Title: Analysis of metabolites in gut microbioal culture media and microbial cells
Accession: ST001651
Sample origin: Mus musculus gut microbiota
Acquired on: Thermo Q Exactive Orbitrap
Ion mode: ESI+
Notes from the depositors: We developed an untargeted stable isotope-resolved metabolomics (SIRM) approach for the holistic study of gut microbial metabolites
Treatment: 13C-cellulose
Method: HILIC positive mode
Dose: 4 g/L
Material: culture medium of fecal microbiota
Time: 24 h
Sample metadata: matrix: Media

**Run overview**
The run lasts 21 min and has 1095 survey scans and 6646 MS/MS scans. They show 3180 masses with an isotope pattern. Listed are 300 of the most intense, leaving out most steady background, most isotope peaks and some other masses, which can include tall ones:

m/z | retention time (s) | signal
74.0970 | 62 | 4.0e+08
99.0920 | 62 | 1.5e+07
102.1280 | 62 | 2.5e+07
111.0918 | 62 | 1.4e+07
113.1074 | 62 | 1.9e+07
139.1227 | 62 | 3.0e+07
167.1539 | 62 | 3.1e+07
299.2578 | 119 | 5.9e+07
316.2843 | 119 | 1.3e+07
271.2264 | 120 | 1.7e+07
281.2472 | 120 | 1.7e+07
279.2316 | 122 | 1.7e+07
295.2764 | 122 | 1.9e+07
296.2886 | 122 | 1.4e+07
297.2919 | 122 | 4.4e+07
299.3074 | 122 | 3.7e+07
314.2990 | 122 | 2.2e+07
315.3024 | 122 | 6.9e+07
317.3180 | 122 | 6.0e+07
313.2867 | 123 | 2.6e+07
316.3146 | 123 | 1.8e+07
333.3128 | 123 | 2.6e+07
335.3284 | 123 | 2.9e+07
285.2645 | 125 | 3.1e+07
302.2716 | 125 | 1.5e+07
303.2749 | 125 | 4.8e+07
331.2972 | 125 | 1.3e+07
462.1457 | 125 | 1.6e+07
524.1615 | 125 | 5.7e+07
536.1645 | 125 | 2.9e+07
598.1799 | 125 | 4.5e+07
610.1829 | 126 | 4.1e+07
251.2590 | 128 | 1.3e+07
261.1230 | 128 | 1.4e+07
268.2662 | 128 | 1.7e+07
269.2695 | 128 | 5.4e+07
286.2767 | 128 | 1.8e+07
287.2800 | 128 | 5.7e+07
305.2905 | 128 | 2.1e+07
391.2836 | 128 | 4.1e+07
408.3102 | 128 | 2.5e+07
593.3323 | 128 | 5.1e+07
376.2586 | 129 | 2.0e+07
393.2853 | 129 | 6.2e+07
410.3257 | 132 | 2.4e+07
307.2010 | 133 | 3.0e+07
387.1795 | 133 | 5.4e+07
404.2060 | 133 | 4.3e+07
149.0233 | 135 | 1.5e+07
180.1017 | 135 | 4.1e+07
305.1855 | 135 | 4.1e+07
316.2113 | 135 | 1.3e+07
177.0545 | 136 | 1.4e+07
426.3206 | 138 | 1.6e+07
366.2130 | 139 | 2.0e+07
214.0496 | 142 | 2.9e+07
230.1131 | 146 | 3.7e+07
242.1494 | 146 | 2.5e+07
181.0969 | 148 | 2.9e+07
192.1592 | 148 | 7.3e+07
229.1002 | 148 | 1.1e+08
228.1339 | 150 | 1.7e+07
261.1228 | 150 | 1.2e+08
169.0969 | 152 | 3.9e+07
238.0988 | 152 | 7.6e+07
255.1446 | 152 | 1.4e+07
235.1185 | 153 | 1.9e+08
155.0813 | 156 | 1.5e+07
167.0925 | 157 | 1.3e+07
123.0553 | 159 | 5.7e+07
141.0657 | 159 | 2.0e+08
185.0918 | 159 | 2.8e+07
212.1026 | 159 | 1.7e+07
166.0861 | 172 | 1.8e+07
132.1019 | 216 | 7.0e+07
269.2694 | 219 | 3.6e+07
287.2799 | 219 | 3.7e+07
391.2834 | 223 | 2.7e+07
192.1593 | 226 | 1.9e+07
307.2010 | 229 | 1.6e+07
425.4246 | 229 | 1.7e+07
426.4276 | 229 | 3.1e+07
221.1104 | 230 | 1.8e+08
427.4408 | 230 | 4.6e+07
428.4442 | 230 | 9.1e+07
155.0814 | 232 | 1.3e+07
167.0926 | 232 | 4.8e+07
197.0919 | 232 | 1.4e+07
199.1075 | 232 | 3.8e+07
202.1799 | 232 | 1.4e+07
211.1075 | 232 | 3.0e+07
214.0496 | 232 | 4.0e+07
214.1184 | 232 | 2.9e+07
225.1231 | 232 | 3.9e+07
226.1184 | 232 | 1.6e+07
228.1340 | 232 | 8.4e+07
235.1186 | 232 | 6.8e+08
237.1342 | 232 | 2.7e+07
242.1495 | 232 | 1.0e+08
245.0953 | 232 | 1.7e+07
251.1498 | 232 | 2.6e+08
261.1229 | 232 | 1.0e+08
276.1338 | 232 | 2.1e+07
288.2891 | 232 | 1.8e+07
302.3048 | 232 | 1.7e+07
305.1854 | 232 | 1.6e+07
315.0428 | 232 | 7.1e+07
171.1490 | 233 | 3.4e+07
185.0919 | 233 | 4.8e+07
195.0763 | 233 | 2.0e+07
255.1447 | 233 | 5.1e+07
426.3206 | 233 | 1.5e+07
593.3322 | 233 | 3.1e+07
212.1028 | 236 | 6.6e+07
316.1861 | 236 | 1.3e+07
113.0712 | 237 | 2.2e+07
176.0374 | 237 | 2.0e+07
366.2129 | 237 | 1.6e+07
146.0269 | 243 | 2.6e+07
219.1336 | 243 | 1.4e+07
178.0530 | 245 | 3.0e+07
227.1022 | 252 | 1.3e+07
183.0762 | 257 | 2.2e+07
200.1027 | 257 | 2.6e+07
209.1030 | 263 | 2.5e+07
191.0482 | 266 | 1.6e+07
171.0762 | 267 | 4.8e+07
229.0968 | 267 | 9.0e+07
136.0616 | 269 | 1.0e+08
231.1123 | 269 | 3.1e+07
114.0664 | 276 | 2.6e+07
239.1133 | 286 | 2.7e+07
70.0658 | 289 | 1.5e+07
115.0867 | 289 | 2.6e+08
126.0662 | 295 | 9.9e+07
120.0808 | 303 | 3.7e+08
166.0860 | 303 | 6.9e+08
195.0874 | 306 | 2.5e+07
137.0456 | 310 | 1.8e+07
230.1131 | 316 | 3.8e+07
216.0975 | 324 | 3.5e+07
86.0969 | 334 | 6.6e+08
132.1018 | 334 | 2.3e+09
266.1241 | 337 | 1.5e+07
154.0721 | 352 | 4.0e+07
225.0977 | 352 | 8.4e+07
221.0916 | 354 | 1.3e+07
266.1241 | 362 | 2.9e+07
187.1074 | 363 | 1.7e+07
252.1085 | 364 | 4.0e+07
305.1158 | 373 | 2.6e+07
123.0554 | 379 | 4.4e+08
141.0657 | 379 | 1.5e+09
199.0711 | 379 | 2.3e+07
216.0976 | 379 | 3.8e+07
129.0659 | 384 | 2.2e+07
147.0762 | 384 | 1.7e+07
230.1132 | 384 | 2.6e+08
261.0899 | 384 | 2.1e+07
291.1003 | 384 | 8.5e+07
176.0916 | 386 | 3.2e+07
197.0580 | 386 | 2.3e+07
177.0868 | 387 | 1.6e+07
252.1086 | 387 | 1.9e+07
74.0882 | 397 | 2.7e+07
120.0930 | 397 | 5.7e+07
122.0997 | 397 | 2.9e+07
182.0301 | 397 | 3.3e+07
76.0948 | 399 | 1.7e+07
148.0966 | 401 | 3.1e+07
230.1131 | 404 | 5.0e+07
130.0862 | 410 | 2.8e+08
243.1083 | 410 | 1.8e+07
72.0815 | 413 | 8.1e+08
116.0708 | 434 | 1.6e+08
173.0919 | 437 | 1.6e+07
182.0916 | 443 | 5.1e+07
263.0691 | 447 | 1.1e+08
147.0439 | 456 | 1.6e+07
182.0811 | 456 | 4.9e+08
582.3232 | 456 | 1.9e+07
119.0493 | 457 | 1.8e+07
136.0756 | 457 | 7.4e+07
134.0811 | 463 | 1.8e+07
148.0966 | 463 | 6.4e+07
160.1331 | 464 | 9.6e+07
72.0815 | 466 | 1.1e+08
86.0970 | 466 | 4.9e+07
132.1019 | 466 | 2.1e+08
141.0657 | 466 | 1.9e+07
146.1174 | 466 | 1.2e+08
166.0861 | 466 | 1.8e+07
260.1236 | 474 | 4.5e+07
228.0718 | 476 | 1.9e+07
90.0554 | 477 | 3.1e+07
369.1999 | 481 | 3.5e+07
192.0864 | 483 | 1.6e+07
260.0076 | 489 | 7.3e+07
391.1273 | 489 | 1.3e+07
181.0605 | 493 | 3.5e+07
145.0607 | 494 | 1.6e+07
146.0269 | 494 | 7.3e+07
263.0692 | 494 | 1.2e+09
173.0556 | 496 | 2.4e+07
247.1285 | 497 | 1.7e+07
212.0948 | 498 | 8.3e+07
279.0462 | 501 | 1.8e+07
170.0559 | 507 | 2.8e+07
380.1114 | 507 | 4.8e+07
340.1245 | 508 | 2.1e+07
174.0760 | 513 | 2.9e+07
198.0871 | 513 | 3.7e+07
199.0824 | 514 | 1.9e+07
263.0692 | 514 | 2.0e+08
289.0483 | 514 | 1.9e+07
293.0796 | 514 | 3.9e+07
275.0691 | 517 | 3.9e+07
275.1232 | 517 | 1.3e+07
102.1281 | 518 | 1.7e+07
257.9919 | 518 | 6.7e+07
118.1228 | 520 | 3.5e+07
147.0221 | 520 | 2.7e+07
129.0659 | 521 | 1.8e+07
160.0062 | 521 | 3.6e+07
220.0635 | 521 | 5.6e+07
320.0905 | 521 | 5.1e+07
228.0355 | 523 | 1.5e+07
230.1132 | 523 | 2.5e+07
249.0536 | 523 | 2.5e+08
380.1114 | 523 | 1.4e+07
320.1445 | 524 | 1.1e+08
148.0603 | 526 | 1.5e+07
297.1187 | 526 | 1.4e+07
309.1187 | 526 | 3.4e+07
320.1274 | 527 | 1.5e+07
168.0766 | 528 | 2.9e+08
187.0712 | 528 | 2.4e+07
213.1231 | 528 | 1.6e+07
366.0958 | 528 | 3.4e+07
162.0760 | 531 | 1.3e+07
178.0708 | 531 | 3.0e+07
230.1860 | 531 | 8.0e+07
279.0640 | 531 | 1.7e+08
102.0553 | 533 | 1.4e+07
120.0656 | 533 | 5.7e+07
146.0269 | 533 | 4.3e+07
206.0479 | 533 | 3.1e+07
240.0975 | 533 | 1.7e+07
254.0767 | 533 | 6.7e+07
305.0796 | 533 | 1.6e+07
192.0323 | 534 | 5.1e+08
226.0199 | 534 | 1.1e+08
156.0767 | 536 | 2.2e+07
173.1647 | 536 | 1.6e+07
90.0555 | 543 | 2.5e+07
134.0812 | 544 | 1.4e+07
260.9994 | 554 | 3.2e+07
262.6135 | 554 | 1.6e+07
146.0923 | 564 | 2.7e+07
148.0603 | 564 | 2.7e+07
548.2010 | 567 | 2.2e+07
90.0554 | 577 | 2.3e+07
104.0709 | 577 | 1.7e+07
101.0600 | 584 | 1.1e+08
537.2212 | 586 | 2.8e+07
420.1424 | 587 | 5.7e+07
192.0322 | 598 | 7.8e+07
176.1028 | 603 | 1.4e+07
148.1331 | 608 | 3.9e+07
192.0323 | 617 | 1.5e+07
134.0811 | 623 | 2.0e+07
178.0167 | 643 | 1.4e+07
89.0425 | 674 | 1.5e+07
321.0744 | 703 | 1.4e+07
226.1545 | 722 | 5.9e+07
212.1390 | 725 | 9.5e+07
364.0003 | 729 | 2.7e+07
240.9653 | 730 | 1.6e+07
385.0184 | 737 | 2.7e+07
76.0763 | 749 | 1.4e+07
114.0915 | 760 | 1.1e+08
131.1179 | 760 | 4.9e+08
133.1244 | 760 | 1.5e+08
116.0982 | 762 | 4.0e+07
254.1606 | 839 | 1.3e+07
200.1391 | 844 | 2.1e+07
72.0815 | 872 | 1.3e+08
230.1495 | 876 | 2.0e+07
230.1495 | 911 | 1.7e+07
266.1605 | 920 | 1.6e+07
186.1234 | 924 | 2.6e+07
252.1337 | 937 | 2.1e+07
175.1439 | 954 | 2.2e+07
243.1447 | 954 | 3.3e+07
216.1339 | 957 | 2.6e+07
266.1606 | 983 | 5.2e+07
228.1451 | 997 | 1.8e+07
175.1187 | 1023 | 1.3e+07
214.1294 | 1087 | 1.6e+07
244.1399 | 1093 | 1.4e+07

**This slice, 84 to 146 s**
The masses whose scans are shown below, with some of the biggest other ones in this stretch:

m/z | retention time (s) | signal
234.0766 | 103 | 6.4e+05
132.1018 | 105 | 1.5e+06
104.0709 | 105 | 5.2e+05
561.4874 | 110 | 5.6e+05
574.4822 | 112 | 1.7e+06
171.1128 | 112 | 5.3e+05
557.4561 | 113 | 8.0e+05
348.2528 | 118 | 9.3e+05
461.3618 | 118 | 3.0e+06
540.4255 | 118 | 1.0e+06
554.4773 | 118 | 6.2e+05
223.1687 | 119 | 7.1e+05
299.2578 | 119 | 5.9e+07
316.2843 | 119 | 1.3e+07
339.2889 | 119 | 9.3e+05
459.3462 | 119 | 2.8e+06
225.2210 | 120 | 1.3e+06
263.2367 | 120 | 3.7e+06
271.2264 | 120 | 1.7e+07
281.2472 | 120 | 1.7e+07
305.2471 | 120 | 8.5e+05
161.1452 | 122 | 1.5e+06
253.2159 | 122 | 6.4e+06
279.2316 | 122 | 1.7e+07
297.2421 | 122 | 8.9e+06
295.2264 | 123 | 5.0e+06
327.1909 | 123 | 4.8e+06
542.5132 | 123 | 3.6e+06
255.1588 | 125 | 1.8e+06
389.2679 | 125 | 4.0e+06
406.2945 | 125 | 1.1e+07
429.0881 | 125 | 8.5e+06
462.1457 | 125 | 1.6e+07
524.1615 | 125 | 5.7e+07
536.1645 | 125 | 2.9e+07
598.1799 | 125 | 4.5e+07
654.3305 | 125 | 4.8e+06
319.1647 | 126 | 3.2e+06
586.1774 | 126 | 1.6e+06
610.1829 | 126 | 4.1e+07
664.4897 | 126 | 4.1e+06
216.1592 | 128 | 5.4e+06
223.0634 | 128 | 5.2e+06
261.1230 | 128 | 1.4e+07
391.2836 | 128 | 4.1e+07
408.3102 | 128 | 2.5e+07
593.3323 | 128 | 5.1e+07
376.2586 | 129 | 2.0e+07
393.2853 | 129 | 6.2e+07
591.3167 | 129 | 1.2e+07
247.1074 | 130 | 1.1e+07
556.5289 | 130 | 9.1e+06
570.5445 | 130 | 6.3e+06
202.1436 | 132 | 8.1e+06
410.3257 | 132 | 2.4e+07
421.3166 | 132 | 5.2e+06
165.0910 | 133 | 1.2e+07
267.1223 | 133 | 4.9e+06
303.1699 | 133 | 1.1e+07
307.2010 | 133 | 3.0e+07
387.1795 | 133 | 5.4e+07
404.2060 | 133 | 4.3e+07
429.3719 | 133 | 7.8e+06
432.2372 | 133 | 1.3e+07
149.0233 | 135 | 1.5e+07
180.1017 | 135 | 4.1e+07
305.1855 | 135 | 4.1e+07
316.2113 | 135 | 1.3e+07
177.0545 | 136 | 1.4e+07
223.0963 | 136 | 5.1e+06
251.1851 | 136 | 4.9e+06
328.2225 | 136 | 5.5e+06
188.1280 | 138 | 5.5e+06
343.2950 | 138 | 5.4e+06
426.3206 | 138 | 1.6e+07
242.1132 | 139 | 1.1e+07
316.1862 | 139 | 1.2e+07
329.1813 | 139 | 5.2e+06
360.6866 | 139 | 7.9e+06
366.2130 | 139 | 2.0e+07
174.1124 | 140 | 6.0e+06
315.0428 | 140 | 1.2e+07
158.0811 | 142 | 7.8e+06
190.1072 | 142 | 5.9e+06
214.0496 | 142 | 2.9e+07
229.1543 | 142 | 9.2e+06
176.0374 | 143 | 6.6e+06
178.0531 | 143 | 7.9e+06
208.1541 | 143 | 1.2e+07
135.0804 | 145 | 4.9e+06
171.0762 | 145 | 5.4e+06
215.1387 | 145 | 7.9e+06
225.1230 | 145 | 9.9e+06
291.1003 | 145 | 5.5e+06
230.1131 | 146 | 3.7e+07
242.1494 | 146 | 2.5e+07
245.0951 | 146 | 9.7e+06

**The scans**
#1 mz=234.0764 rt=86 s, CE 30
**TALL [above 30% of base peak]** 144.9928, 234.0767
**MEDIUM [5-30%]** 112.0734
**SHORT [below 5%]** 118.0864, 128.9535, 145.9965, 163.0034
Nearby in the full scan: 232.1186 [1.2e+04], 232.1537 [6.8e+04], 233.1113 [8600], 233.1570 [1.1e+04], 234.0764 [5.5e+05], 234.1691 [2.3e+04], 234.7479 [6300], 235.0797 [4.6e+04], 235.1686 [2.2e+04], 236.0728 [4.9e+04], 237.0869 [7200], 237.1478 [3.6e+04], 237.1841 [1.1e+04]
C7H17NNaO4S+; most likely C7H17NO4S as [M+Na]+. No structure assigned. Class: Organic sulfonic acids and derivatives.
Peaks: m/z 112.0734 C4H11NNaO+ (C3H6O3S lost); m/z 144.9928 C3H6NaO3S+ (C4H11NO lost); m/z 234.0767 C7H17NNaO4S+ (precursor)
Structure candidates for C7H17NO4S [M+Na]+, most likely first: C[N+](C)(CCO)CCCS(=O)(=O)[O-] (0.32); none of these (0.68)

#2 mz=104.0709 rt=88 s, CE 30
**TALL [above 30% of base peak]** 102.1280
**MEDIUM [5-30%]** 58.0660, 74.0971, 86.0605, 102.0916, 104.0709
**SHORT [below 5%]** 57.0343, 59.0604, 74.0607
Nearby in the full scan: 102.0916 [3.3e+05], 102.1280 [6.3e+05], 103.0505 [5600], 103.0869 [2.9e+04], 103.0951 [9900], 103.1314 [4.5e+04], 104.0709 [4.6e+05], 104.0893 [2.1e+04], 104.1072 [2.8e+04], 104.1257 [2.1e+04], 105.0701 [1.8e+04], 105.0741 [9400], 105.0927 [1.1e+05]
Best ion formula, uncertain: C4H10NO2+. Much of the strong signal is not assigned to this ion.

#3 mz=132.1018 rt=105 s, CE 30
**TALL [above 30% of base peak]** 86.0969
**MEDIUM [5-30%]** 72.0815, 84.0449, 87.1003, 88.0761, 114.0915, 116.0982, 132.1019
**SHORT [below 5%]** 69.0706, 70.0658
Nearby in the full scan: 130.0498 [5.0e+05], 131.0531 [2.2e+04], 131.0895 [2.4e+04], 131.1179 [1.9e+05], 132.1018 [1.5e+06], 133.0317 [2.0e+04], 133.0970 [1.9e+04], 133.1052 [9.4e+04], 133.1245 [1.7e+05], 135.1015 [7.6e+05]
C6H14NO2+; most likely C6H13NO2 as [M+H]+. No structure assigned. Class: Carboxylic acids and derivatives.
Peaks: m/z 72.0815 C4H10N+ (C2H4O2 lost); m/z 84.0449 C4H6NO+; m/z 86.0969 C5H12N+ (CH2O2 lost); m/z 88.0761 C4H10NO+ (C2H4O lost); m/z 114.0915 C6H12NO+ (H2O lost); m/z 132.1019 C6H14NO2+ (precursor)
Structure candidates for C6H13NO2 [M+H]+, most likely first: Leucine, CC(C)CC(N)C(=O)O (0.30); Isoleucine, CCC(C)C(N)C(=O)O (0.05); none of these (0.65)

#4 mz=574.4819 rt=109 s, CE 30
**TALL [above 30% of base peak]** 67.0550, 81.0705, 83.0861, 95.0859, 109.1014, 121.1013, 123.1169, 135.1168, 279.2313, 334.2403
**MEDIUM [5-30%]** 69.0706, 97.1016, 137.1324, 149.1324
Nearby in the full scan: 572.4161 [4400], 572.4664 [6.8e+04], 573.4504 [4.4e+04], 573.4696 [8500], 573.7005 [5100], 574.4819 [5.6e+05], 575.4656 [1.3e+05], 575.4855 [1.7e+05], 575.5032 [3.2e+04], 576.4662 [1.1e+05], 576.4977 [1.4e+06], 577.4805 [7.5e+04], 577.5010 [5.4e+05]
C36H64NO4+; most likely C36H60O4 as [M+NH4]+. No structure assigned.
Peaks: m/z 67.0550 C5H7+; m/z 69.0706 C5H9+; m/z 81.0705 C6H9+; m/z 83.0861 C6H11+; m/z 95.0859 C7H11+; m/z 97.1016 C7H13+; m/z 109.1014 C8H13+; m/z 121.1013 C9H13+; m/z 123.1169 C9H15+; m/z 135.1168 C10H15+; m/z 137.1324 C10H17+; m/z 149.1324 C11H17+; m/z 279.2313 C18H31O2+
Structure candidates for C36H60O4 [M+NH4]+, most likely first: CCC=CCC=CCC=CCCCCCCCC(=O)OC(C=CCC=CCCCCC)CCCCCCC(=O)O (0.11); CCC=CCC=CCC=CCCCCCCCC(=O)OC(C=CC=CCCCCCCCC(=O)O)CCCCC (in silico) (0.04); CCC=CCC=CCC=CCCCCCCCC(=O)OC(C)CCCC=CCC=CCCCCCCCC(=O)O (0.03); CCC=CCC=CCC=CCCCCCCCC(=O)OC(CCCCC=CCC=CCCCCC)CCC(=O)O (0.03); none of these (0.79)

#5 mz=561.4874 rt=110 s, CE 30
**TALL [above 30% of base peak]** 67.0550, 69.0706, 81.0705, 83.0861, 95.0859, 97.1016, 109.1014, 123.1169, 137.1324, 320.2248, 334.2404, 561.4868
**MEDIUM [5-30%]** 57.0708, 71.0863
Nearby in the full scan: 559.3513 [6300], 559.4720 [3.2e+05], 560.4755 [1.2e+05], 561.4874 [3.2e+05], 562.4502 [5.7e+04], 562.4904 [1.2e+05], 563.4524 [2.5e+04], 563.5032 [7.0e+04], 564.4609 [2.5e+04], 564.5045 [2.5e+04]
Ion formula C36H65O4+; adduct and structure open.
Peaks: m/z 57.0708 C4H9+; m/z 67.0550 C5H7+; m/z 69.0706 C5H9+; m/z 71.0863 C5H11+; m/z 81.0705 C6H9+; m/z 83.0861 C6H11+; m/z 95.0859 C7H11+; m/z 97.1016 C7H13+; m/z 109.1014 C8H13+; m/z 123.1169 C9H15+; m/z 137.1324 C10H17+; m/z 561.4868 C36H65O4+ (precursor)

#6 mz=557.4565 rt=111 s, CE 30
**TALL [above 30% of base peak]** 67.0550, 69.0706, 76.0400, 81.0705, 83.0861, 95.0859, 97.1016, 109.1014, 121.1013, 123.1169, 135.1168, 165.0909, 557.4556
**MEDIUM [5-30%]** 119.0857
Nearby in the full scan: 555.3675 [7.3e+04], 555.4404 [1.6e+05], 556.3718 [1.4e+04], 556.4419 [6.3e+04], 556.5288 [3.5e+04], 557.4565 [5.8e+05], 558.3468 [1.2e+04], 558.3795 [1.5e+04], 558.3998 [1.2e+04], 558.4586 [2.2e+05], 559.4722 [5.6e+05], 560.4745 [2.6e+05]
Appears at about the same time as scan 4, and together they fit one molecule, C36H60O4, as [M+NH4]+ there and [M+H]+ here. The ion is then C36H61O4+.
Peaks: m/z 67.0550 C5H7+; m/z 69.0706 C5H9+; m/z 81.0705 C6H9+; m/z 83.0861 C6H11+; m/z 95.0859 C7H11+; m/z 97.1016 C7H13+; m/z 109.1014 C8H13+; m/z 119.0857 C9H11+; m/z 121.1013 C9H13+; m/z 123.1169 C9H15+; m/z 135.1168 C10H15+; m/z 165.0909 C10H13O2+; m/z 557.4556 C36H61O4+ (precursor)

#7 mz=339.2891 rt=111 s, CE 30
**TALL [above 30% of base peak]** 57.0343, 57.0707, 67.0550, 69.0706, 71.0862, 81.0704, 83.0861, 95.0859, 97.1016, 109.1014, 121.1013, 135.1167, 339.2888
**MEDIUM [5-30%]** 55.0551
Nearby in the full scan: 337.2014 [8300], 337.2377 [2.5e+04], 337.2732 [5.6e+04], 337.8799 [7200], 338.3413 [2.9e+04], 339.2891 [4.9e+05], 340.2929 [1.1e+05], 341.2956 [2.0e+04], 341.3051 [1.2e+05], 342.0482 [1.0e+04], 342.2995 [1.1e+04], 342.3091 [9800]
C21H39O3+; most likely C21H40O4 as [M+H-H2O]+. No structure assigned. Class: Glycerolipids.
Peaks: m/z 55.0551 C4H7+; m/z 57.0343 C3H5O+; m/z 57.0707 C4H9+; m/z 67.0550 C5H7+; m/z 69.0706 C5H9+; m/z 71.0862 C5H11+; m/z 81.0704 C6H9+; m/z 83.0861 C6H11+; m/z 95.0859 C7H11+; m/z 97.1016 C7H13+; m/z 109.1014 C8H13+; m/z 121.1013 C9H13+; m/z 135.1167 C10H15+; m/z 339.2888 C21H39O3+ (precursor)

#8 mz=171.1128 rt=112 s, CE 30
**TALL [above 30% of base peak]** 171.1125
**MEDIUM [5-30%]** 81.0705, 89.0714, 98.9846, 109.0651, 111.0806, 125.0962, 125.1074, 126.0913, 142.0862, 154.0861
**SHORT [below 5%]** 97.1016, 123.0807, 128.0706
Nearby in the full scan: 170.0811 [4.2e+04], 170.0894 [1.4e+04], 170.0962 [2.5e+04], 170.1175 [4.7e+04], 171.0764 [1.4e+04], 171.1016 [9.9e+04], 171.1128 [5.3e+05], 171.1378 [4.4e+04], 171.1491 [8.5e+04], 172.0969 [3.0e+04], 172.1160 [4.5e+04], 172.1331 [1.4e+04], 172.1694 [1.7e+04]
Ion formula C8H15N2O2+; adduct and structure open.
Peaks: m/z 81.0705 C6H9+ (C2H6N2O2 lost); m/z 89.0714 C3H9N2O+ (C5H6O lost); m/z 97.1016 C7H13+ (CH2N2O2 lost); m/z 109.0651 C7H9O+ (CH6N2O lost); m/z 111.0806 C7H11O+ (CH4N2O lost); m/z 125.1074 C7H13N2+ (CH2O2 lost); m/z 126.0913 C7H12NO+ (CH3NO lost); m/z 128.0706 C6H10NO2+ (C2H5N lost); m/z 142.0862 C7H12NO2+ (CH3N lost); m/z 154.0861 C8H12NO2+ (NH3 lost); m/z 171.1125 C8H15N2O2+ (precursor)

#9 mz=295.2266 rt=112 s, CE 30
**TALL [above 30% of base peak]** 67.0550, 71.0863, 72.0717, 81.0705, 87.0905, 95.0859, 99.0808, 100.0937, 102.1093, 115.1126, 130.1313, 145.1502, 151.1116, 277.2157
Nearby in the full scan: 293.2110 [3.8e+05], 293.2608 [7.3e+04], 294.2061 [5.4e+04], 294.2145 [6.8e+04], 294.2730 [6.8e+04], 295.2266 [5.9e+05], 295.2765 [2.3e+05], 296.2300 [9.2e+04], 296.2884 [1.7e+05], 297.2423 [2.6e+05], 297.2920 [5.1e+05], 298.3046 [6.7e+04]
Ion formula C18H31O3+; adduct and structure open.
Peaks: m/z 67.0550 C5H7+; m/z 71.0863 C5H11+; m/z 81.0705 C6H9+; m/z 95.0859 C7H11+; m/z 99.0808 C6H11O+ (C12H20O2 lost); m/z 115.1126 C7H15O+ (C11H16O2 lost); m/z 151.1116 C10H15O+ (C8H16O2 lost); m/z 277.2157 C18H29O2+ (H2O lost)

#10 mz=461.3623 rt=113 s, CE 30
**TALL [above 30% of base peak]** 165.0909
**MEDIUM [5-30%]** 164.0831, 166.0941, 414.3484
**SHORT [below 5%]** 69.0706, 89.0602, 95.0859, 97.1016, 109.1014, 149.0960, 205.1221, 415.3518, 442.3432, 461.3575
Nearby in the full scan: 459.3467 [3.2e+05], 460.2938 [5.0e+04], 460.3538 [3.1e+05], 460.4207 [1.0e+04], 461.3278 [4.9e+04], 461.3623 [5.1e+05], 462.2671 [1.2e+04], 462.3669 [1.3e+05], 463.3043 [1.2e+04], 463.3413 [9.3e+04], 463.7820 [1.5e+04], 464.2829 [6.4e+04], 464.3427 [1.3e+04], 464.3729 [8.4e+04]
Best ion formula, uncertain: C29H49O4+. Class: Prenol lipids.
Peaks: m/z 149.0960 C10H13O+; m/z 165.0909 C10H13O2+; m/z 205.1221 C13H17O2+

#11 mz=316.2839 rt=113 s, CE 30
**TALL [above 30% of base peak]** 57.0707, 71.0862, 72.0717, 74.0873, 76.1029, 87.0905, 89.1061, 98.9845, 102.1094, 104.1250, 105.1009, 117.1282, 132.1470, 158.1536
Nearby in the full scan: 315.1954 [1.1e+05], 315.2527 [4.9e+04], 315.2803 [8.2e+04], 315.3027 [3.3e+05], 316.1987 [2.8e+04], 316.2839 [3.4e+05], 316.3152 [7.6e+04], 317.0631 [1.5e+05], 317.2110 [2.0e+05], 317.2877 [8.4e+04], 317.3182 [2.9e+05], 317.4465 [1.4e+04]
Best ion formula, uncertain: C18H38NO3+. Much of the strong signal is not assigned to this ion.

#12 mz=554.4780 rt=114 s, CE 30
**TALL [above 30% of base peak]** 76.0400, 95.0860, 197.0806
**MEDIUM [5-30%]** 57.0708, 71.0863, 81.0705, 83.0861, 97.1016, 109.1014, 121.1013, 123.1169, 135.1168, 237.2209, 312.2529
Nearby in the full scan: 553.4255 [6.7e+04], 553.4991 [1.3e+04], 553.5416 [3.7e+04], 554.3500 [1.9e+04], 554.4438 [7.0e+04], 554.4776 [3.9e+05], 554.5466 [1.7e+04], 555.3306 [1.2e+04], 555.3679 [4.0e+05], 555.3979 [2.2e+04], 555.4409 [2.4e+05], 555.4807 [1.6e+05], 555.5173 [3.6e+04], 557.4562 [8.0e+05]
Ion formula C33H64NO5+; adduct and structure open. Class: Carboxylic acids and derivatives.
Peaks: m/z 57.0708 C4H9+; m/z 71.0863 C5H11+; m/z 76.0400 C2H6NO2+; m/z 81.0705 C6H9+; m/z 83.0861 C6H11+; m/z 95.0860 C7H11+; m/z 97.1016 C7H13+; m/z 109.1014 C8H13+; m/z 121.1013 C9H13+; m/z 123.1169 C9H15+; m/z 135.1168 C10H15+; m/z 197.0806 C10H13O4+; m/z 237.2209 C16H29O+; m/z 312.2529 C18H34NO3+

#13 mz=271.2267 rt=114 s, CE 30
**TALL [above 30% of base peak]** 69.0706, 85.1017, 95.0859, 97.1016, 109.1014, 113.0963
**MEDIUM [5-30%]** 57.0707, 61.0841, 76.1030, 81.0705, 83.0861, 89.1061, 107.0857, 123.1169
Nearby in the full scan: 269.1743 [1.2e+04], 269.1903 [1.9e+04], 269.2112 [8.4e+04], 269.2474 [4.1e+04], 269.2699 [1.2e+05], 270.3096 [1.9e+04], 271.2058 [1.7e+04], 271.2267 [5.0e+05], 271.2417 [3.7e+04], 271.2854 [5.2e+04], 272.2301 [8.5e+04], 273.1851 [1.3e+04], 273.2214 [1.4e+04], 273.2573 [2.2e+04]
Ion formula C16H31O3+; adduct and structure open. Class: Fatty Acyls.
Peaks: m/z 57.0707 C4H9+; m/z 69.0706 C5H9+; m/z 81.0705 C6H9+ (C10H22O3 lost); m/z 83.0861 C6H11+ (C10H20O3 lost); m/z 85.1017 C6H13+ (C10H18O3 lost); m/z 95.0859 C7H11+ (C9H20O3 lost); m/z 97.1016 C7H13+ (C9H18O3 lost); m/z 107.0857 C8H11+; m/z 109.1014 C8H13+ (C8H18O3 lost); m/z 113.0963 C7H13O+ (C9H18O2 lost); m/z 123.1169 C9H15+ (C7H16O3 lost)

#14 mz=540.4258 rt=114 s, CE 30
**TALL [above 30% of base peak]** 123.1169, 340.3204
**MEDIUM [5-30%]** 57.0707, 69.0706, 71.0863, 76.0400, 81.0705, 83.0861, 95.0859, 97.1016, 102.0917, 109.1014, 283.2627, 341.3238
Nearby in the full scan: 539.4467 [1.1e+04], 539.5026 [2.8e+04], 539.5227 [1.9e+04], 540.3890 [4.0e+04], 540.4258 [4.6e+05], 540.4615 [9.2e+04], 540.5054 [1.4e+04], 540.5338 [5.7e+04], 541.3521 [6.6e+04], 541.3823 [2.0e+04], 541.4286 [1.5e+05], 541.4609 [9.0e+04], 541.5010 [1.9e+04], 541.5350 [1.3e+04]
Level 4: C31H58NO6+.
Peaks: m/z 57.0707 C4H9+; m/z 69.0706 C5H9+; m/z 71.0863 C5H11+; m/z 81.0705 C6H9+; m/z 83.0861 C6H11+; m/z 95.0859 C7H11+; m/z 97.1016 C7H13+; m/z 109.1014 C8H13+; m/z 123.1169 C9H15+; m/z 283.2627 C18H35O2+; m/z 340.3204 C21H42NO2+

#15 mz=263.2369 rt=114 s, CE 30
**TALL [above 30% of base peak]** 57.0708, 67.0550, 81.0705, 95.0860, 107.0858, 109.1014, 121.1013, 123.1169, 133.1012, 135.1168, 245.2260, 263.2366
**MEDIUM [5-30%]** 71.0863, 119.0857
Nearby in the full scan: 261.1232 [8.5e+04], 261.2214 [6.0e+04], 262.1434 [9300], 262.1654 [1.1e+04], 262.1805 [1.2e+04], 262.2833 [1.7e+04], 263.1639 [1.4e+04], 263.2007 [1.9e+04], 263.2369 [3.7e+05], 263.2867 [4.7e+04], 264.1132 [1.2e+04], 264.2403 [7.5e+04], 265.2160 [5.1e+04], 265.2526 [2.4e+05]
Ion formula C18H31O+; adduct and structure open. Class: Fatty Acyls.
Peaks: m/z 57.0708 C4H9+; m/z 67.0550 C5H7+ (C13H24O lost); m/z 71.0863 C5H11+ (C13H20O lost); m/z 81.0705 C6H9+ (C12H22O lost); m/z 95.0860 C7H11+ (C11H20O lost); m/z 107.0858 C8H11+ (C10H20O lost); m/z 109.1014 C8H13+ (C10H18O lost); m/z 119.0857 C9H11+ (C9H20O lost); m/z 121.1013 C9H13+ (C9H18O lost); m/z 123.1169 C9H15+ (C9H16O lost); m/z 133.1012 C10H13+ (C8H18O lost); m/z 135.1168 C10H15+ (C8H16O lost); m/z 245.2260 C18H29+ (H2O lost); m/z 263.2366 C18H31O+ (precursor)

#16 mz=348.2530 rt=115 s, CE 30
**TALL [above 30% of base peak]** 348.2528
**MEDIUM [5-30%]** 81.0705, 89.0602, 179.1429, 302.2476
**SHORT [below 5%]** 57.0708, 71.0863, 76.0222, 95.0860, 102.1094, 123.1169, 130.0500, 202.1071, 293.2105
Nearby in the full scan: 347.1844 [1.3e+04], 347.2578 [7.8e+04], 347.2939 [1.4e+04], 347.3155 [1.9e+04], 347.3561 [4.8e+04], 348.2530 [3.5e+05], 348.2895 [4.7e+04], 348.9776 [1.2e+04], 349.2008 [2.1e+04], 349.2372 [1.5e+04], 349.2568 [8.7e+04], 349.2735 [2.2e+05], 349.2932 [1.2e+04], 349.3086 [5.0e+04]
Ion formula C21H34NO3+; adduct and structure open.
Peaks: m/z 57.0708 C4H9+; m/z 71.0863 C5H11+; m/z 81.0705 C6H9+; m/z 95.0860 C7H11+; m/z 123.1169 C9H15+; m/z 130.0500 C5H8NO3+; m/z 179.1429 C12H19O+ (C9H15NO2 lost); m/z 293.2105 C18H29O3+ (C3H5N lost); m/z 302.2476 C20H32NO+ (CH2O2 lost); m/z 348.2528 C21H34NO3+ (precursor)

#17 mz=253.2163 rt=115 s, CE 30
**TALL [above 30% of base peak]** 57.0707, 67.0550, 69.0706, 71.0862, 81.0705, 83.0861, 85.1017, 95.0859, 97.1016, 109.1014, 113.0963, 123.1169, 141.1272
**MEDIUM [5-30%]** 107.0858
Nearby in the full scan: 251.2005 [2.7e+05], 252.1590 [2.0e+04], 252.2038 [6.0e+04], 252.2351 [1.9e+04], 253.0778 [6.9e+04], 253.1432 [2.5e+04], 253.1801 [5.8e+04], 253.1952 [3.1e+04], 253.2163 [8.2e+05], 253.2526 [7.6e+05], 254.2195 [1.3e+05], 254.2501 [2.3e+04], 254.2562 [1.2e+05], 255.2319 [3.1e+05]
Ion formula C16H29O2+; adduct and structure open. Class: Fatty Acyls.
Peaks: m/z 57.0707 C4H9+ (C12H20O2 lost); m/z 67.0550 C5H7+ (C11H22O2 lost); m/z 69.0706 C5H9+ (C11H20O2 lost); m/z 71.0862 C5H11+ (C11H18O2 lost); m/z 81.0705 C6H9+ (C10H20O2 lost); m/z 83.0861 C6H11+ (C10H18O2 lost); m/z 85.1017 C6H13+ (C10H16O2 lost); m/z 95.0859 C7H11+ (C9H18O2 lost); m/z 97.1016 C7H13+ (C9H16O2 lost); m/z 107.0858 C8H11+ (C8H18O2 lost); m/z 109.1014 C8H13+ (C8H16O2 lost); m/z 113.0963 C7H13O+ (C9H16O lost); m/z 123.1169 C9H15+ (C7H14O2 lost); m/z 141.1272 C9H17O+ (C7H12O lost)

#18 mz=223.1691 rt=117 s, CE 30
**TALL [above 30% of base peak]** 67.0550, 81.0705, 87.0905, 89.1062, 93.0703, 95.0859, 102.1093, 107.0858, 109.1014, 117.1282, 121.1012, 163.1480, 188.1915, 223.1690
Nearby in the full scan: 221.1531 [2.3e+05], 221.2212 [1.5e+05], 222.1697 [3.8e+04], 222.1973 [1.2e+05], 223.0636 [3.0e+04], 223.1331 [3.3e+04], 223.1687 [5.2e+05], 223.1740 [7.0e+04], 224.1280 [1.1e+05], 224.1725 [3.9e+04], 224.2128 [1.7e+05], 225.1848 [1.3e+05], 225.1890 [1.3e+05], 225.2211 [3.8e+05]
Ion formula C14H23O2+; adduct and structure open.
Peaks: m/z 67.0550 C5H7+ (C9H16O2 lost); m/z 81.0705 C6H9+ (C8H14O2 lost); m/z 93.0703 C7H9+ (C7H14O2 lost); m/z 95.0859 C7H11+ (C7H12O2 lost); m/z 107.0858 C8H11+ (C6H12O2 lost); m/z 109.1014 C8H13+ (C6H10O2 lost); m/z 117.1282 C7H17O+ (C7H6O lost); m/z 121.1012 C9H13+ (C5H10O2 lost); m/z 163.1480 C12H19+ (C2H4O2 lost); m/z 223.1690 C14H23O2+ (precursor)

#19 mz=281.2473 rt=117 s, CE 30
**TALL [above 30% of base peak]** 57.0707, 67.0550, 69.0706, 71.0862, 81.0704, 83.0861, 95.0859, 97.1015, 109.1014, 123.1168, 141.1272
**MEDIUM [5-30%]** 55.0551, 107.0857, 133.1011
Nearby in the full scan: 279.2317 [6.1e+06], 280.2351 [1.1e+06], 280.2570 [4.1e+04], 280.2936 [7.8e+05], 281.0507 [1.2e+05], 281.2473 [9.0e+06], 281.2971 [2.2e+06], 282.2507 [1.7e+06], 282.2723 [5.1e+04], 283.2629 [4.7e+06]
Ion formula C18H33O2+; adduct and structure open. Class: Fatty Acyls.
Peaks: m/z 55.0551 C4H7+; m/z 57.0707 C4H9+; m/z 67.0550 C5H7+; m/z 69.0706 C5H9+; m/z 71.0862 C5H11+; m/z 81.0704 C6H9+; m/z 83.0861 C6H11+ (C12H22O2 lost); m/z 95.0859 C7H11+ (C11H22O2 lost); m/z 97.1015 C7H13+ (C11H20O2 lost); m/z 107.0857 C8H11+ (C10H22O2 lost); m/z 109.1014 C8H13+ (C10H20O2 lost); m/z 123.1168 C9H15+ (C9H18O2 lost); m/z 133.1011 C10H13+; m/z 141.1272 C9H17O+ (C9H16O lost)

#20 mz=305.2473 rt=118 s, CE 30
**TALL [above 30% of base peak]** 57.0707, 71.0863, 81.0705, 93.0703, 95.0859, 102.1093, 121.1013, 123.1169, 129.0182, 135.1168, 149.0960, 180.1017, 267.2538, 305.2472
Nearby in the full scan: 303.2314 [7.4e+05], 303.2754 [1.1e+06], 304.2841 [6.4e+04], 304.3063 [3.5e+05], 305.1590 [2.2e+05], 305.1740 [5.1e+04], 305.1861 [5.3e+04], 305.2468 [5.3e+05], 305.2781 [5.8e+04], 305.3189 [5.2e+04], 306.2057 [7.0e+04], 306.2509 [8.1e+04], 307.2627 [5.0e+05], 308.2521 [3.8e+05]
Ion formula C20H33O2+; adduct and structure open.
Peaks: m/z 57.0707 C4H9+; m/z 71.0863 C5H11+; m/z 81.0705 C6H9+; m/z 93.0703 C7H9+; m/z 95.0859 C7H11+; m/z 121.1013 C9H13+ (C11H20O2 lost); m/z 123.1169 C9H15+ (C11H18O2 lost); m/z 135.1168 C10H15+ (C10H18O2 lost); m/z 149.0960 C10H13O+ (C10H20O lost); m/z 305.2472 C20H33O2+ (precursor)

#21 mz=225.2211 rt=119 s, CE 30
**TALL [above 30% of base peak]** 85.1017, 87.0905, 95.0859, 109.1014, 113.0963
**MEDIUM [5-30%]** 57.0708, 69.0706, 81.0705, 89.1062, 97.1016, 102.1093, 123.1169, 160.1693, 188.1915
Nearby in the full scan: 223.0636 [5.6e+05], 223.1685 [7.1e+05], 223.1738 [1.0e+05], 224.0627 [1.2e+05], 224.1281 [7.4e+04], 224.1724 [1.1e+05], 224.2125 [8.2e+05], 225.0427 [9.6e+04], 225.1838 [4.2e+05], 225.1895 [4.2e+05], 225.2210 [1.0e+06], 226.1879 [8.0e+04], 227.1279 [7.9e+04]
Ion formula C15H29O+; adduct and structure open.
Peaks: m/z 57.0708 C4H9+ (C11H20O lost); m/z 69.0706 C5H9+ (C10H20O lost); m/z 81.0705 C6H9+ (C9H20O lost); m/z 85.1017 C6H13+ (C9H16O lost); m/z 95.0859 C7H11+ (C8H18O lost); m/z 97.1016 C7H13+ (C8H16O lost); m/z 109.1014 C8H13+ (C7H16O lost); m/z 113.0963 C7H13O+ (C8H16 lost); m/z 123.1169 C9H15+ (C6H14O lost)
Structure candidates for C15H28O [M+H]+, most likely first: Pentadec-8-en-2-one, CCCCCCC=CCCCCCC(C)=O (0.10); pentadec-6-en-2-one, CCCCCCCCC=CCCCC(C)=O (0.08); Cyclopentadecanone, O=C1CCCCCCCCCCCCCC1 (0.04); pentadec-10-en-2-one, CCCCC=CCCCCCCCC(C)=O (0.04); none of these (0.74)

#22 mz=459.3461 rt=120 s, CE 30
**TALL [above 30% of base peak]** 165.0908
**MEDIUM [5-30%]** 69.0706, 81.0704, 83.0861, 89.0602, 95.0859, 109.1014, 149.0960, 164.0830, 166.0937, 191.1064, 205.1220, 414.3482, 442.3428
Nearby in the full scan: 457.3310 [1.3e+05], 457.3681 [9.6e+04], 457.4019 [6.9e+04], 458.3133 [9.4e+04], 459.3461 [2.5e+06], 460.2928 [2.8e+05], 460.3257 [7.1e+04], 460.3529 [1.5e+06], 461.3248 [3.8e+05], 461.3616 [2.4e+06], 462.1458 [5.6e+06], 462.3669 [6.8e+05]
Ion formula C29H47O4+; adduct and structure open. Class: Prenol lipids.
Peaks: m/z 69.0706 C5H9+; m/z 81.0704 C6H9+; m/z 83.0861 C6H11+; m/z 95.0859 C7H11+; m/z 109.1014 C8H13+; m/z 149.0960 C10H13O+; m/z 164.0830 C10H12O2+•; m/z 165.0908 C10H13O2+; m/z 191.1064 C12H15O2+; m/z 205.1220 C13H17O2+; m/z 414.3482 C28H46O2+•

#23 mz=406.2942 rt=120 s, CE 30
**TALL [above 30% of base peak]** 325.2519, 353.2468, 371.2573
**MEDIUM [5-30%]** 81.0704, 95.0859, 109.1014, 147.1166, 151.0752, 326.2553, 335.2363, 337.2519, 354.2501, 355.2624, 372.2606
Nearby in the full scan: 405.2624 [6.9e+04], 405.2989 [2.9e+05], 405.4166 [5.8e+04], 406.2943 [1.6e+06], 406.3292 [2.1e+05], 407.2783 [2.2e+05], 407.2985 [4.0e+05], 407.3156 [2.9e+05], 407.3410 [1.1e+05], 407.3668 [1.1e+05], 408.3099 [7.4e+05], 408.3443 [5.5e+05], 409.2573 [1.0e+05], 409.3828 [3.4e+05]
C24H40NO4+; most likely C24H36O4 as [M+NH4]+. No structure assigned. Class: Steroids and steroid derivatives.
Peaks: m/z 81.0704 C6H9+; m/z 95.0859 C7H11+; m/z 109.1014 C8H13+; m/z 147.1166 C11H15+; m/z 151.0752 C9H11O2+; m/z 325.2519 C23H33O+; m/z 335.2363 C24H31O+; m/z 353.2468 C24H33O2+ (2 H2O + NH3 lost); m/z 371.2573 C24H35O3+ (H2O + NH3 lost)
Structure candidates for C24H36O4 [M+NH4]+, most likely first: 3,12-Diketocholanic acid, CC(CCC(=O)O)C1CCC2C3CCC4CC(=O)CCC4(C)C3CC(=O)C12C (0.45); 3,7-Diketocholanic acid, CC(CCC(=O)O)C1CCC2C3C(=O)CC4CC(=O)CCC4(C)C3CCC12C (0.07); none of these (0.48)

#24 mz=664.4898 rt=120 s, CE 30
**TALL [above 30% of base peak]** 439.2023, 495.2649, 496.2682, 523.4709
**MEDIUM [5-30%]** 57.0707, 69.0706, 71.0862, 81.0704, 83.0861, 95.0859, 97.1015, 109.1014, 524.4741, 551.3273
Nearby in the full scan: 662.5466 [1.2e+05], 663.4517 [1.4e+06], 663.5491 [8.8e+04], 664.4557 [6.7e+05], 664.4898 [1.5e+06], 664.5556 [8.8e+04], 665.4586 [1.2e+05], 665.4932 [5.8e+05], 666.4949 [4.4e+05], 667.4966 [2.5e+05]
Lipid: PE 30:0 (C35H70NO8P, [M+H]+).
Peaks: m/z 57.0707 C4H9+; m/z 69.0706 C5H9+; m/z 71.0862 C5H11+; m/z 81.0704 C6H9+; m/z 83.0861 C6H11+; m/z 95.0859 C7H11+; m/z 97.1015 C7H13+; m/z 109.1014 C8H13+; m/z 523.4709 C33H63O4+ (C2H8NO4P lost)

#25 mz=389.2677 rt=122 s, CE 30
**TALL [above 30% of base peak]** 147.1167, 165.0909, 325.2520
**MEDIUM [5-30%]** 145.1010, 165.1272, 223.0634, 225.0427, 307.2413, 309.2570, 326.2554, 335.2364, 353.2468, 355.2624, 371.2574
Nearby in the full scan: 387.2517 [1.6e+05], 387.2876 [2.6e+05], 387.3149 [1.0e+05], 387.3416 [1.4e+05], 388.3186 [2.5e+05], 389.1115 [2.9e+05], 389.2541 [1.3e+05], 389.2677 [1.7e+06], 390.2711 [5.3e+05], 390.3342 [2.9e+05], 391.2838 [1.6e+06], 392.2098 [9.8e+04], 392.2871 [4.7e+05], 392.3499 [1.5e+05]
Appears at about the same time as scan 23, and together they fit one molecule, C24H36O4, as [M+NH4]+ there and [M+H]+ here. The ion is then C24H37O4+.
Peaks: m/z 145.1010 C11H13+; m/z 147.1167 C11H15+; m/z 165.0909 C10H13O2+; m/z 165.1272 C11H17O+; m/z 307.2413 C23H31+; m/z 309.2570 C23H33+ (CH4O4 lost); m/z 325.2520 C23H33O+ (CH2O2 + H2O lost); m/z 335.2364 C24H31O+ (3 H2O lost); m/z 353.2468 C24H33O2+ (2 H2O lost); m/z 371.2574 C24H35O3+ (H2O lost)

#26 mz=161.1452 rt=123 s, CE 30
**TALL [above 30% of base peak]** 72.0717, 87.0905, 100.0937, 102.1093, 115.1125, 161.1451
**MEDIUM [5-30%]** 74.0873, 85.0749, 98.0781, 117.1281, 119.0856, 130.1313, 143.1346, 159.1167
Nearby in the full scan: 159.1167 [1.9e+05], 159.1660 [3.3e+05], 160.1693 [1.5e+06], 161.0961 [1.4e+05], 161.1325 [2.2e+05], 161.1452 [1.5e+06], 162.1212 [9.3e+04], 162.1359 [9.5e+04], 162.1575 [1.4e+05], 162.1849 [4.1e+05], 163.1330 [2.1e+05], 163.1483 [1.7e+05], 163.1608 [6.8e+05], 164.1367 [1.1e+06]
Neutral losses: H2O to 143.1346.

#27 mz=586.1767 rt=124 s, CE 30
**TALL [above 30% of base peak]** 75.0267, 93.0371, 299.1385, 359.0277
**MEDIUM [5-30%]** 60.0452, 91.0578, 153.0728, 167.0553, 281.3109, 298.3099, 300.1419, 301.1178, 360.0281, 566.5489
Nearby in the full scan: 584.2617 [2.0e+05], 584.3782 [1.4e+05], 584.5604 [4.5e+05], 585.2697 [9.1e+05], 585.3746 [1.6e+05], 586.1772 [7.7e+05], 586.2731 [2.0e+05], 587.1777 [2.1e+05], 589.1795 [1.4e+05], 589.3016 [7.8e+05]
Best ion formula, uncertain: C25H32NO15+. This spectrum alone may not be enough to confirm it.

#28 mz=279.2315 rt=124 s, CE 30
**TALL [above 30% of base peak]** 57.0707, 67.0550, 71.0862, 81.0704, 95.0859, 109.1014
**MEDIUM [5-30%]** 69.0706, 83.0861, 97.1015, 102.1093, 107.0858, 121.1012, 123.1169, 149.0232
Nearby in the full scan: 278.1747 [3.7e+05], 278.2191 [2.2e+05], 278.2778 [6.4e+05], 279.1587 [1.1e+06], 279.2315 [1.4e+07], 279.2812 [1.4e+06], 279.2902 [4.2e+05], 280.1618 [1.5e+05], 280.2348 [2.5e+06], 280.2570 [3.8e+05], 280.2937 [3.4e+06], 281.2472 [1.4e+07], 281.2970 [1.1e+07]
Ion formula C18H31O2+; adduct and structure open.
Peaks: m/z 57.0707 C4H9+; m/z 67.0550 C5H7+; m/z 69.0706 C5H9+; m/z 71.0862 C5H11+; m/z 81.0704 C6H9+ (C12H22O2 lost); m/z 83.0861 C6H11+ (C12H20O2 lost); m/z 95.0859 C7H11+ (C11H20O2 lost); m/z 97.1015 C7H13+ (C11H18O2 lost); m/z 107.0858 C8H11+ (C10H20O2 lost); m/z 109.1014 C8H13+ (C10H18O2 lost); m/z 121.1012 C9H13+ (C9H18O2 lost); m/z 123.1169 C9H15+ (C9H16O2 lost)

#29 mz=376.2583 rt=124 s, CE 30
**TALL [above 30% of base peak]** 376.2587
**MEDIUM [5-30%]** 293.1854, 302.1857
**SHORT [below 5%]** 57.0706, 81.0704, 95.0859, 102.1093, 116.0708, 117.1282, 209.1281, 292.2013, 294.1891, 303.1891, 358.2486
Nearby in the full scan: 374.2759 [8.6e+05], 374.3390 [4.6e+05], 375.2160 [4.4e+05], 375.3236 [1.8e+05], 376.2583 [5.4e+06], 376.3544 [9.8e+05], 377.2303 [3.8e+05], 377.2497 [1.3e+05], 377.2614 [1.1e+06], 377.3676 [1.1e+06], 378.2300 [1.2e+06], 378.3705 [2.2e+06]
Best ion formula, uncertain: C21H34N3O3+.
Peaks: m/z 57.0706 C4H9+; m/z 81.0704 C6H9+; m/z 95.0859 C7H11+; m/z 116.0708 C5H10NO2+; m/z 117.1282 C7H17O+; m/z 209.1281 C11H17N2O2+ (C10H17NO lost); m/z 292.2013 C16H26N3O2+ (C5H8O lost); m/z 293.1854 C16H25N2O3+ (C5H9N lost); m/z 302.1857 C17H24N3O2+ (C4H10O lost); m/z 358.2486 C21H32N3O2+ (H2O lost); m/z 376.2587 C21H34N3O3+ (precursor)
Structure candidates for C21H33N3O3 [M+H]+, most likely first: CC(C)(C)C(=O)Nc1cc(NC(=O)C(C)(C)C)cc(NC(=O)C(C)(C)C)c1 (0.44); none of these (0.56)

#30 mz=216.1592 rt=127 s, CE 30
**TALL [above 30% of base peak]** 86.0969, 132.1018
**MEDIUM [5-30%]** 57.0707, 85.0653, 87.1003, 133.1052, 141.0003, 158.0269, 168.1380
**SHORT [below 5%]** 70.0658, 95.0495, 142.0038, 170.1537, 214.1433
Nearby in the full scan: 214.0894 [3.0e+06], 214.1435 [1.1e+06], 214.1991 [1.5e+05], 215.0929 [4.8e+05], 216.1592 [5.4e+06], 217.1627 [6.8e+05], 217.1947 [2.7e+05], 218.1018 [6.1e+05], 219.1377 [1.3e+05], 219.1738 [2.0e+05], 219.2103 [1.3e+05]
C11H22NO3+; most likely C11H21NO3 as [M+H]+. No structure assigned. Class: Carboxylic acids and derivatives.
Peaks: m/z 57.0707 C4H9+ (C7H13NO3 lost); m/z 85.0653 C5H9O+ (C6H13NO2 lost); m/z 86.0969 C5H12N+ (C6H10O3 lost); m/z 95.0495 C6H7O+; m/z 132.1018 C6H14NO2+ (C5H8O lost); m/z 168.1380 C10H18NO+ (CH4O2 lost); m/z 170.1537 C10H20NO+ (CH2O2 lost)

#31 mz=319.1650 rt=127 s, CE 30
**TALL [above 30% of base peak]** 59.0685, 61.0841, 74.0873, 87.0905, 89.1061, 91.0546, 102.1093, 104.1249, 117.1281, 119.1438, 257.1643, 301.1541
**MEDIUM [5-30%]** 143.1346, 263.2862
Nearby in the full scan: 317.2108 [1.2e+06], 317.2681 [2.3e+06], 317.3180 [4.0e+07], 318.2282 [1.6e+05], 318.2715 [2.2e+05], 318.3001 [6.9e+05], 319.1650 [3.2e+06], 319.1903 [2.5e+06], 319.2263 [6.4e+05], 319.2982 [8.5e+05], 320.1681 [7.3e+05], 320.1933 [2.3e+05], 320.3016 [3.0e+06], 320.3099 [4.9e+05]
Best ion formula, uncertain: C17H23N2O4+. This spectrum alone may not be enough to confirm it. Much of the strong signal is not assigned to this ion. The spectrum may be mixed.

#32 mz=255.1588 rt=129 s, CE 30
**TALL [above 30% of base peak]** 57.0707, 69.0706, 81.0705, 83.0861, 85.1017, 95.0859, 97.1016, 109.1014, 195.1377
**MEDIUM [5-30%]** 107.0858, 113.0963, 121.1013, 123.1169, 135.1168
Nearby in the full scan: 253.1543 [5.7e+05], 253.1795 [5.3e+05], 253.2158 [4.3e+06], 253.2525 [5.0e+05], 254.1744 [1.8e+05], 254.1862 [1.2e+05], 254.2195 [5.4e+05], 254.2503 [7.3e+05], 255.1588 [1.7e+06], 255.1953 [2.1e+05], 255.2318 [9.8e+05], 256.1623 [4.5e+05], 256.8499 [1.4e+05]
Neutral losses: C2H4O2 to 195.1377, C5H8O4 to 123.1169, C6H10O4 to 109.1014. Low-mass fragments fit 135.1168 C10H15+, 123.1169 C9H15+, 121.1013 C9H13+, 109.1014 C8H13+, 107.0858 C8H11+, 97.1016 C7H13+, 95.0859 C7H11+, 85.1017 C6H13+, 83.0861 C6H11+, 81.0705 C6H9+, 69.0706 C5H9+, 57.0707 C4H9+.

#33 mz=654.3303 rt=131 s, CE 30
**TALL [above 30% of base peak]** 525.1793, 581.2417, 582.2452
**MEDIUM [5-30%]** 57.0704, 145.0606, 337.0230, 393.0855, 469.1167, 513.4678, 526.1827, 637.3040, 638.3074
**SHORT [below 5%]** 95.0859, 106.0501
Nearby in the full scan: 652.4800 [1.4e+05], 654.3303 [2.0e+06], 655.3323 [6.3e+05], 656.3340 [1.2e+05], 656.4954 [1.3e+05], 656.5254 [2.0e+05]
Best ion formula, uncertain: C33H54NO8P2+. This spectrum alone may not be enough to confirm it.
Peaks: m/z 57.0704 C4H9+; m/z 337.0230 C11H15O8P2+; m/z 393.0855 C15H23O8P2+; m/z 469.1167 C21H27O8P2+ (C12H27N lost); m/z 525.1793 C25H35O8P2+ (C8H19N lost); m/z 581.2417 C29H43O8P2+ (C4H11N lost); m/z 637.3040 C33H51O8P2+ (NH3 lost)
Structure candidates for C33H50O8P2 [M+NH4]+, most likely first: CC(C)(C)c1ccc(OP2(=O)OCC3(CO2)COP(=O)(Oc2ccc(C(C)(C)C)cc2C(C)(C)C)OC3)c(C(C)(C)C)c1 (0.30); none of these (0.70)

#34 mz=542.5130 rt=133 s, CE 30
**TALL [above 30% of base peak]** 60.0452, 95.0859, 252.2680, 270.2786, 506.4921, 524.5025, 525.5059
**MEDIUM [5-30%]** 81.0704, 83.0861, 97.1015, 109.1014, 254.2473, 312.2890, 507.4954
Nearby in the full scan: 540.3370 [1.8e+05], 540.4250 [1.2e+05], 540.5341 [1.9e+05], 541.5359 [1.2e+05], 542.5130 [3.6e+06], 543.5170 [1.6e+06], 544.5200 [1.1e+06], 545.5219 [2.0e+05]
C33H68NO4+; most likely C33H67NO4 as [M+H]+. No structure assigned. Class: Sphingolipids.
Peaks: m/z 60.0452 C2H6NO+; m/z 81.0704 C6H9+; m/z 83.0861 C6H11+; m/z 95.0859 C7H11+; m/z 97.1015 C7H13+; m/z 109.1014 C8H13+; m/z 252.2680 C17H34N+; m/z 254.2473 C16H32NO+; m/z 270.2786 C17H36NO+; m/z 312.2890 C19H38NO2+; m/z 506.4921 C33H64NO2+ (2 H2O lost); m/z 524.5025 C33H66NO3+ (H2O lost)

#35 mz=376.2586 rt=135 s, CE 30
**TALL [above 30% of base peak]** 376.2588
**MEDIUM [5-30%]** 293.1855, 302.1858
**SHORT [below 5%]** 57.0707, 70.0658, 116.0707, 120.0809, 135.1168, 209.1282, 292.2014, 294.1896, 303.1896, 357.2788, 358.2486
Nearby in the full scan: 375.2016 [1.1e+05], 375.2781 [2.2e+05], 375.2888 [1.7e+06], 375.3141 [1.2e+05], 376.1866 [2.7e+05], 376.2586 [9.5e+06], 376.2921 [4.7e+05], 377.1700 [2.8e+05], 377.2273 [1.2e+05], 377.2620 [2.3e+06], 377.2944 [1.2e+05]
Best ion formula, uncertain: C21H34N3O3+.
Peaks: m/z 57.0707 C4H9+; m/z 70.0658 C4H8N+; m/z 116.0707 C5H10NO2+; m/z 120.0809 C8H10N+; m/z 135.1168 C10H15+; m/z 209.1282 C11H17N2O2+ (C10H17NO lost); m/z 292.2014 C16H26N3O2+ (C5H8O lost); m/z 293.1855 C16H25N2O3+ (C5H9N lost); m/z 302.1858 C17H24N3O2+ (C4H10O lost); m/z 358.2486 C21H32N3O2+ (H2O lost); m/z 376.2588 C21H34N3O3+ (precursor)

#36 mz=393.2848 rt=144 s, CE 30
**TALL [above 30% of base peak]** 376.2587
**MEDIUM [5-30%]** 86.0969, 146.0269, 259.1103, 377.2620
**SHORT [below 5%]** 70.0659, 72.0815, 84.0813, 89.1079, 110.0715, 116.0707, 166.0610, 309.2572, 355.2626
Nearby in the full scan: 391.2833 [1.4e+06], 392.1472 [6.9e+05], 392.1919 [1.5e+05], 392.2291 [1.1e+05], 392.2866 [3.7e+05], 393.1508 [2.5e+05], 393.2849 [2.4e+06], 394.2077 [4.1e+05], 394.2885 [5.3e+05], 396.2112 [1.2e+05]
Best ion formula, uncertain: C21H37N4O3+. This ion alone may not settle the call.
Peaks: m/z 70.0659 C4H8N+; m/z 86.0969 C5H12N+; m/z 116.0707 C5H10NO2+; m/z 166.0610 C7H8N3O2+; m/z 376.2587 C21H34N3O3+ (NH3 lost)

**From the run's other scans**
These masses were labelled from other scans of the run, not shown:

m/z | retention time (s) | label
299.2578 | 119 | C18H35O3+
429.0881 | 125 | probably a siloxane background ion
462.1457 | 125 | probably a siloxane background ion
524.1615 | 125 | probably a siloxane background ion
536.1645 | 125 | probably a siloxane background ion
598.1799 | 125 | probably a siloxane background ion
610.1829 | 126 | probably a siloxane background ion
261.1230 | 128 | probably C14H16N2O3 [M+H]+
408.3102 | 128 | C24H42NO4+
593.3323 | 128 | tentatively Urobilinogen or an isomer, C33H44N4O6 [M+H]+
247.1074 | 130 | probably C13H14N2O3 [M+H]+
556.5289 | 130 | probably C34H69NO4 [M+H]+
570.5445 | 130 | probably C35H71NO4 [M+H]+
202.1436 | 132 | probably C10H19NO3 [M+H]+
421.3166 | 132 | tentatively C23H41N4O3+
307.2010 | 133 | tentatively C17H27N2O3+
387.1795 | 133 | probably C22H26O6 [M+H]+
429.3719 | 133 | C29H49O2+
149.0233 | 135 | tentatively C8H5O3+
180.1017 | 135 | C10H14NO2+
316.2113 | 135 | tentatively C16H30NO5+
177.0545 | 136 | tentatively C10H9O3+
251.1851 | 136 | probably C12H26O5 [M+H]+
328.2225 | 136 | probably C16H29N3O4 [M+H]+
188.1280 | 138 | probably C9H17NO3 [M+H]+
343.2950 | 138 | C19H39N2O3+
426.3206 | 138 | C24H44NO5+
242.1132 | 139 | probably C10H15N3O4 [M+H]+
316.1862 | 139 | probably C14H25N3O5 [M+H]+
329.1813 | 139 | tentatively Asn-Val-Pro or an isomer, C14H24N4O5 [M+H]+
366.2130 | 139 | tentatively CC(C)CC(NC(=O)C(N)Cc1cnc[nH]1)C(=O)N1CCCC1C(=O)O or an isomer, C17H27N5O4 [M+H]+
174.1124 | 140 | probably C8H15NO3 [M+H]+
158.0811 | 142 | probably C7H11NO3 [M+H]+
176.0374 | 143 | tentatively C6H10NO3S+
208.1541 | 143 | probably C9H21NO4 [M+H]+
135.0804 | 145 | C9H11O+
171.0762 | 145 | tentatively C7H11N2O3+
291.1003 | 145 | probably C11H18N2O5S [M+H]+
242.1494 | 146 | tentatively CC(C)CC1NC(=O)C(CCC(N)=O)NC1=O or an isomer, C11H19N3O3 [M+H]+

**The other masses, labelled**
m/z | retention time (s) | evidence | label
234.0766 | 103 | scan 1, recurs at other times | probably C7H17NO4S [M+Na]+ (perhaps background, or a peak's tail)
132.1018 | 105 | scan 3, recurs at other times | probably C6H13NO2 [M+H]+ (perhaps background, or a peak's tail)
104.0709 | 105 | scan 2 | tentatively C4H10NO2+ (the spectrum may be mixed)
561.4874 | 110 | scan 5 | C36H65O4+
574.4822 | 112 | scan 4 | probably C36H60O4 [M+NH4]+
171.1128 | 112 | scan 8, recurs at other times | C8H15N2O2+ (perhaps background, or a peak's tail)
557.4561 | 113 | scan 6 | C36H61O4+
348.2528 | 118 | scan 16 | C21H34NO3+
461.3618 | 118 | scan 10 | tentatively C29H49O4+
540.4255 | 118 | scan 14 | C31H58NO6+
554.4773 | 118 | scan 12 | C33H64NO5+
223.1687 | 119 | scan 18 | C14H23O2+
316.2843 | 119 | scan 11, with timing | probably [M+NH4]+ of the molecule that gives 299.2578 (C18H34O3)
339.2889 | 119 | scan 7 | probably C21H40O4 [M+H-H2O]+
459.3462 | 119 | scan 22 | C29H47O4+
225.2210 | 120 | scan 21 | C15H29O+
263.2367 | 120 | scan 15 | C18H31O+
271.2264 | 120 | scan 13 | C16H31O3+
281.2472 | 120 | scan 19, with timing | probably [M+H-H2O]+ of the molecule that gives 299.2578 (C18H34O3)
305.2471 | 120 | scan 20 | C20H33O2+
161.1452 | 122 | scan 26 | unassigned
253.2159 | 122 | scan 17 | C16H29O2+
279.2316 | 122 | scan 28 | C18H31O2+
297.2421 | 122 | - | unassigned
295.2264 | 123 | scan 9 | C18H31O3+
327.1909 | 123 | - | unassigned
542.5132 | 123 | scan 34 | probably C33H67NO4 [M+H]+
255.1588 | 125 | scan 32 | unassigned
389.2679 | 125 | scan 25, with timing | probably [M+H]+ of the molecule that gives 406.2945 (C24H36O4)
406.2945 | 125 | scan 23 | probably C24H36O4 [M+NH4]+
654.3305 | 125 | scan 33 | tentatively C33H54NO8P2+
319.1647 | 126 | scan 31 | tentatively C17H23N2O4+ (the spectrum may be mixed)
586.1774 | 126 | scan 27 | tentatively C25H32NO15+
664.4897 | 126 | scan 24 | PE 30:0, C35H70NO8P [M+H]+
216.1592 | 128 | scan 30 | probably C11H21NO3 [M+H]+
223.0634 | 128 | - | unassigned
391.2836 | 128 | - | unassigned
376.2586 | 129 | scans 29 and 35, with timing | C21H34N3O3+, probably an in-source fragment of the molecule that gives 393.2853 (tentatively C21H37N4O3+)
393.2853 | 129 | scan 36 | tentatively C21H37N4O3+
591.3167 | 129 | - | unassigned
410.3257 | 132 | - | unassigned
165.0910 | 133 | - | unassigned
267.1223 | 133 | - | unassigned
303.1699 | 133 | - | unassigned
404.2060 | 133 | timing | probably [M+NH4]+ of the molecule that gives 387.1795 (C22H26O6)
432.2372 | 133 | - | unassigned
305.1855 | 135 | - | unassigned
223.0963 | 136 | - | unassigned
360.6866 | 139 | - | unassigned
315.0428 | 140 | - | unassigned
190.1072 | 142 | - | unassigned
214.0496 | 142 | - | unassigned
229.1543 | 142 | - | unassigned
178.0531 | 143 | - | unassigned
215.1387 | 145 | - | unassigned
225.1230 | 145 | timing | probably [M+H-NH3]+ of the molecule that gives 242.1494 (tentatively CC(C)CC1NC(=O)C(CCC(N)=O)NC1=O or an isomer)
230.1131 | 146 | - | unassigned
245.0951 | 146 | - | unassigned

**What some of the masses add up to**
- At 119 s, 3 masses probably come from one molecule, C18H34O3: 299.2578 [M+H]+, 316.2843 [M+NH4]+ and 281.2472 [M+H-H2O]+.
- At 125 s, 2 masses probably come from one molecule, C24H36O4: 406.2945 [M+NH4]+ and 389.2679 [M+H]+.
- At 133 s, 2 masses probably come from one molecule, C22H26O6: 387.1795 [M+H]+ and 404.2060 [M+NH4]+.
- At 146 s, 2 masses probably come from one molecule, tentatively CC(C)CC1NC(=O)C(CCC(N)=O)NC1=O or an isomer (C11H19N3O3): 242.1494 [M+H]+ and 225.1230 [M+H-NH3]+.